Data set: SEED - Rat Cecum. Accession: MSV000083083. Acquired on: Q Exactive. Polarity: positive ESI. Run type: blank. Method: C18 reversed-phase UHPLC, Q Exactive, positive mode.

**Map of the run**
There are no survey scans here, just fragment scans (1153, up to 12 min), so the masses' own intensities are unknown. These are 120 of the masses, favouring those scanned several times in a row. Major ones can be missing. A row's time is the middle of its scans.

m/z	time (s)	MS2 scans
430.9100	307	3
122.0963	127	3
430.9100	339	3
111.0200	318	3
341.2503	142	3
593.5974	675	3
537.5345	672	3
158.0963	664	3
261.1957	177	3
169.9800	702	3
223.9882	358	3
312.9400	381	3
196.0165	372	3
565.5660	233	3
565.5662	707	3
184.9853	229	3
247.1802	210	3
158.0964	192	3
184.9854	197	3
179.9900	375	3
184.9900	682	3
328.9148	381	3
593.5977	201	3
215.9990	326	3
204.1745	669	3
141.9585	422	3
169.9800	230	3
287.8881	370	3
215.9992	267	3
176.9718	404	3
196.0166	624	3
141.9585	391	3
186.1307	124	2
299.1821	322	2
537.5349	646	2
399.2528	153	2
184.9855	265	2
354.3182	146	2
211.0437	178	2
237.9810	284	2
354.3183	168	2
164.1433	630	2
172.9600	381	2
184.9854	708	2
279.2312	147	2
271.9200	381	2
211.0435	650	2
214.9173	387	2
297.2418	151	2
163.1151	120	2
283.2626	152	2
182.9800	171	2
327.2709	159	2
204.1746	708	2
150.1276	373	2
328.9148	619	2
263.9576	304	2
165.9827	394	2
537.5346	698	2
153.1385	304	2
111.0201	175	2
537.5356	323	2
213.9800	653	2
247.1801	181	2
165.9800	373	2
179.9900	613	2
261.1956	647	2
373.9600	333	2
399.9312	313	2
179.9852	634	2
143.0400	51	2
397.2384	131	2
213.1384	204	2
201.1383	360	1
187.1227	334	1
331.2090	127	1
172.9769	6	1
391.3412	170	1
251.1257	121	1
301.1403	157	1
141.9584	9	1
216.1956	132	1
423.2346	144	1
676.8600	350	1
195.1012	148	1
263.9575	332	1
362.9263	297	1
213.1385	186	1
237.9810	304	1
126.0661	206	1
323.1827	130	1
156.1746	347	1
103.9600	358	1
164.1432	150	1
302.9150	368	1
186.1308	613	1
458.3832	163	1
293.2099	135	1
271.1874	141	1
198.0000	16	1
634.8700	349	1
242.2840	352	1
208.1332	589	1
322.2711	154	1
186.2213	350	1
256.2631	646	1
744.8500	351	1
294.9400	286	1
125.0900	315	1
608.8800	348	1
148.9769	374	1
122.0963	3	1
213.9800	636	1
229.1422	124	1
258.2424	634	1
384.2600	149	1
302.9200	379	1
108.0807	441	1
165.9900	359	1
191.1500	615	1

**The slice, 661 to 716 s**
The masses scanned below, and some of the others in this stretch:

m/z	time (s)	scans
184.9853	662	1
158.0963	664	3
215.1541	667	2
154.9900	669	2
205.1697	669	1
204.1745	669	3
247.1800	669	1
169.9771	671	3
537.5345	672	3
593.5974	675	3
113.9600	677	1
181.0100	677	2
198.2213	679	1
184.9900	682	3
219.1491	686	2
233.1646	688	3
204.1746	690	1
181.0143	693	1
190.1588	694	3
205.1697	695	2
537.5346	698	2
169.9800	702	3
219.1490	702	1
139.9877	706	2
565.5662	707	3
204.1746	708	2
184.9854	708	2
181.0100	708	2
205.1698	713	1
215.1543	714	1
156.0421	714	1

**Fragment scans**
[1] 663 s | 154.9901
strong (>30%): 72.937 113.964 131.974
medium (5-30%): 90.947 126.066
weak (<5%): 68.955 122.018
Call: Reads as inorganic or metal-containing ion. (p = 0.80)

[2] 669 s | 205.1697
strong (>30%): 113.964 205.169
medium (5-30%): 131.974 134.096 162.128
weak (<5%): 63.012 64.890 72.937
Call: Best ion formula, uncertain: C13H21N2+. This spectrum alone may not be enough to confirm it.

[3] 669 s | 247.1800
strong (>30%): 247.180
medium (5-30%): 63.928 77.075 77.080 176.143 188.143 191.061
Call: C15H23N2O+; most likely C15H22N2O as [M+H]+. No structure assigned. (p = 0.77).
Peak formulas, by exact mass: 247.180 = C15H23N2O+ precursor; 188.143 = C13H18N+; 176.143 = C12H18N+

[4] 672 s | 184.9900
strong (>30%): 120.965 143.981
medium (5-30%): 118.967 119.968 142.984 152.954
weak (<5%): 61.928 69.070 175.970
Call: Reads as inorganic or metal-containing ion. (p = 0.80)

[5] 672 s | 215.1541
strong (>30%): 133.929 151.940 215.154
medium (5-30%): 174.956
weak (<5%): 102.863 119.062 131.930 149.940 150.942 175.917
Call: Reads as inorganic or metal-containing ion. (p = 0.80)

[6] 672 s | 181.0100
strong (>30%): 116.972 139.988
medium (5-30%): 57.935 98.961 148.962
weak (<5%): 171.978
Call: Reads as inorganic or metal-containing ion. (p = 0.80)

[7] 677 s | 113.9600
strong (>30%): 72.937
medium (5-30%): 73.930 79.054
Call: Reads as inorganic or metal-containing ion. This scan alone may not settle the call. (p = 0.78)

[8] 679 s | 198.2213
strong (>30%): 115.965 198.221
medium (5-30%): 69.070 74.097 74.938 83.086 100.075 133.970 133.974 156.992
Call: Best ion formula, uncertain: C13H28N+.

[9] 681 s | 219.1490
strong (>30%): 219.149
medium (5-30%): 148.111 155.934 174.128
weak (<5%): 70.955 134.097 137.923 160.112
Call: Best ion formula, uncertain: C13H19N2O+.

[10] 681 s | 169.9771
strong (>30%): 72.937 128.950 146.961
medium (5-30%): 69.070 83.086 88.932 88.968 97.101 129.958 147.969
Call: Reads as inorganic or metal-containing ion. (p = 0.80)

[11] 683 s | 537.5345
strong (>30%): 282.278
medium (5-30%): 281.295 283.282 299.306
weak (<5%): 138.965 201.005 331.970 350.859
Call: [M+H]+ of C34H68N2O2; a weak lead is N-[2-(hexadecanoylamino)ethyl]hexadecanamide, CCCCCCCCCCCCCCCC(=O)NCCNC(=O)CCCCCCCCCCCCCCC or something close to it. (p = 0.51). Likely class: Fatty Acyls.
Peak formulas, by exact mass: 299.306 = C18H39N2O+; 282.278 = C18H36NO+; 281.295 = C18H37N2+
Possible structures for C34H68N2O2 [M+H]+ (probability): N-[2-(hexadecanoylamino)ethyl]hexadecanamide, CCCCCCCCCCCCCCCC(=O)NCCNC(=O)CCCCCCCCCCCCCCC: 0.39; other: 0.61

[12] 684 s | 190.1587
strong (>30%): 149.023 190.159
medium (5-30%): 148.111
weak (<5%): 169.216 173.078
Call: The ion is C13H20N+. This scan alone may not settle the call.

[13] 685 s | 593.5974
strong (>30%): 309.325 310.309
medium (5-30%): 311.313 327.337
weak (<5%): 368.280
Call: [M+H]+ of C38H76N2O2; a weak lead is CCCCCCCCCCCCCCCCCC(=O)NCCNC(=O)CCCCCCCCCCCCCCCCC or something close to it. (p = 0.52). Likely class: Fatty Acyls.
Peak formulas, by exact mass: 327.337 = C20H43N2O+; 310.309 = C20H40NO+; 309.325 = C20H41N2+
Possible structures for C38H76N2O2 [M+H]+ (probability): CCCCCCCCCCCCCCCCCC(=O)NCCNC(=O)CCCCCCCCCCCCCCCCC: 0.44; other: 0.56

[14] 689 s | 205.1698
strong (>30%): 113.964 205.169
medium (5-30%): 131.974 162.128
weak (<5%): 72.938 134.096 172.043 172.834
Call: Best ion formula, uncertain: C13H21N2+. This spectrum alone may not be enough to confirm it.

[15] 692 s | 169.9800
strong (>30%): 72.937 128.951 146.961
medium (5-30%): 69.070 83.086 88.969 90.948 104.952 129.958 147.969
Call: Reads as inorganic or metal-containing ion. (p = 0.80)

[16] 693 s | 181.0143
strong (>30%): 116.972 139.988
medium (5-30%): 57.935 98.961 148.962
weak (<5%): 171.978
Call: Reads as inorganic or metal-containing ion. (p = 0.80)

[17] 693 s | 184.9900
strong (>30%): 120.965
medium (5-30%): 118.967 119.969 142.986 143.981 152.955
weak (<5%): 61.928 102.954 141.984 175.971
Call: Reads as inorganic or metal-containing ion. (p = 0.80)

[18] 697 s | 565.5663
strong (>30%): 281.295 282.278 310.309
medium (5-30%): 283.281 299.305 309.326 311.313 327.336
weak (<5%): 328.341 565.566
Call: [M+H]+ of C36H72N2O2; a weak lead is N-[2-(hexadecanoylamino)ethyl]octadecanamide, CCCCCCCCCCCCCCCCCC(=O)NCCNC(=O)CCCCCCCCCCCCCCC or something close to it. (p = 0.52). Likely class: Fatty Acyls.
Peak formulas, by exact mass: 565.566 = C36H73N2O2+ precursor; 327.336 = C20H43N2O+; 310.309 = C20H40NO+; 309.326 = C20H41N2+; 299.305 = C18H39N2O+; 282.278 = C18H36NO+; 281.295 = C18H37N2+
Possible structures for C36H72N2O2 [M+H]+ (probability): N-[2-(hexadecanoylamino)ethyl]octadecanamide, CCCCCCCCCCCCCCCCCC(=O)NCCNC(=O)CCCCCCCCCCCCCCC: 0.43; other: 0.57

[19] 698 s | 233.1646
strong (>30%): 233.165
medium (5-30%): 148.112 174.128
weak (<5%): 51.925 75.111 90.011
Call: C14H21N2O+; most likely C14H20N2O as [M+H]+. No structure assigned. (p = 0.89).
Peak formulas, by exact mass: 233.165 = C14H21N2O+ precursor; 174.128 = C12H16N+; 148.112 = C10H14N+

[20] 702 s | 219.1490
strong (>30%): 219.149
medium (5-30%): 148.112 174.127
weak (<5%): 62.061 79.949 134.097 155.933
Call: C13H19N2O+; most likely C13H18N2O as [M+H]+. No structure assigned. (p = 0.79).
Peak formulas, by exact mass: 219.149 = C13H19N2O+ precursor; 174.127 = C12H16N+; 148.112 = C10H14N+; 134.097 = C9H12N+

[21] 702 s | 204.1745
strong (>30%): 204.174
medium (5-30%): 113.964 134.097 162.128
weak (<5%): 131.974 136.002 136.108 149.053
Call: Best ion formula, uncertain: C14H22N+. This scan alone may not settle the call.

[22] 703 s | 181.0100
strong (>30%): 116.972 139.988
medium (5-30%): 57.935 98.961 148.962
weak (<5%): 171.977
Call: Reads as inorganic or metal-containing ion. (p = 0.80)

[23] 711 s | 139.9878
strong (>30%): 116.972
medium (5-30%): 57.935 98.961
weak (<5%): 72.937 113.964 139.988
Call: Reads as inorganic or metal-containing ion. (p = 0.80)

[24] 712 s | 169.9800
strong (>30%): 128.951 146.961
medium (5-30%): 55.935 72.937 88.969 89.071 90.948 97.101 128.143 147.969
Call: Reads as inorganic or metal-containing ion. (p = 0.80)

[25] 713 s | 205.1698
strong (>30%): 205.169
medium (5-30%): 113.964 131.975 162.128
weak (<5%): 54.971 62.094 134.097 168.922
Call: Best ion formula, uncertain: C13H21N2+. This ion alone may not settle the call.

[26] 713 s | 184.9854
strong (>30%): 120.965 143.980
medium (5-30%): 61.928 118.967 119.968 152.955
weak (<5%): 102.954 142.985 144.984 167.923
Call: Reads as inorganic or metal-containing ion. (p = 0.80)

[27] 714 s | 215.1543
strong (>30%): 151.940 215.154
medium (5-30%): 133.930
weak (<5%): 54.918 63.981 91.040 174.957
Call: Reads as inorganic or metal-containing ion. (p = 0.80)

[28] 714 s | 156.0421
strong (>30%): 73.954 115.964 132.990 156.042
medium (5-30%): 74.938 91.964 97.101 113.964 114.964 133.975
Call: Reads as inorganic or metal-containing ion. (p = 0.80)

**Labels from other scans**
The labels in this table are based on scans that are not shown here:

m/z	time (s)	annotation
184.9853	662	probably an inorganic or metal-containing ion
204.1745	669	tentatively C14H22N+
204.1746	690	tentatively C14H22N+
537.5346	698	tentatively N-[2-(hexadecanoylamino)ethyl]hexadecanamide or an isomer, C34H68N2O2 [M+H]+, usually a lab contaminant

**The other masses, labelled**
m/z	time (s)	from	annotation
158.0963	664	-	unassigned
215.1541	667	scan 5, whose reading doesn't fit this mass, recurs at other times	unassigned (perhaps background, or a peak's tail)
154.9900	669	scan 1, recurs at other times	probably an inorganic or metal-containing ion (perhaps background, or a peak's tail)
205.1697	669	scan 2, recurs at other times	tentatively C13H21N2+ (perhaps background, or a peak's tail)
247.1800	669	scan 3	probably C15H22N2O [M+H]+
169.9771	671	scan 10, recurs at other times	probably an inorganic or metal-containing ion (perhaps background, or a peak's tail)
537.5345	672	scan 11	tentatively N-[2-(hexadecanoylamino)ethyl]hexadecanamide or an isomer, C34H68N2O2 [M+H]+, usually a lab contaminant
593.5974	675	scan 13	tentatively CCCCCCCCCCCCCCCCCC(=O)NCCNC(=O)CCCCCCCCCCCCCCCCC or an isomer, C38H76N2O2 [M+H]+, usually a lab contaminant
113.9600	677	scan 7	probably an inorganic or metal-containing ion
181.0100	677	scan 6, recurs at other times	probably an inorganic or metal-containing ion (perhaps background, or a peak's tail)
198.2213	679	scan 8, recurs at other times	tentatively C13H28N+ (perhaps background, or a peak's tail)
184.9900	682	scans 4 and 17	probably an inorganic or metal-containing ion
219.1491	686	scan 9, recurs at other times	tentatively C13H19N2O+ (perhaps background, or a peak's tail)
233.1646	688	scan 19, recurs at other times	probably C14H20N2O [M+H]+ (perhaps background, or a peak's tail)
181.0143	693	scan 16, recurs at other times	probably an inorganic or metal-containing ion (perhaps background, or a peak's tail)
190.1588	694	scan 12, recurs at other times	probably C13H20N+ (perhaps background, or a peak's tail)
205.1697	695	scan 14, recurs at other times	tentatively C13H21N2+ (perhaps background, or a peak's tail)
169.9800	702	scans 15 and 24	probably an inorganic or metal-containing ion
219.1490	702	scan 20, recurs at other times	probably C13H18N2O [M+H]+ (perhaps background, or a peak's tail)
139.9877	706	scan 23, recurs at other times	probably an inorganic or metal-containing ion (perhaps background, or a peak's tail)
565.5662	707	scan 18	tentatively N-[2-(hexadecanoylamino)ethyl]octadecanamide or an isomer, C36H72N2O2 [M+H]+, usually a lab contaminant
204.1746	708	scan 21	tentatively C14H22N+
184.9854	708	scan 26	probably an inorganic or metal-containing ion
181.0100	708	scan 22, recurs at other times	probably an inorganic or metal-containing ion (perhaps background, or a peak's tail)
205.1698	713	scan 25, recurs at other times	tentatively C13H21N2+ (perhaps background, or a peak's tail)
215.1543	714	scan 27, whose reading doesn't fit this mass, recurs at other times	unassigned (perhaps background, or a peak's tail)
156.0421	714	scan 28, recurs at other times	probably an inorganic or metal-containing ion (perhaps background, or a peak's tail)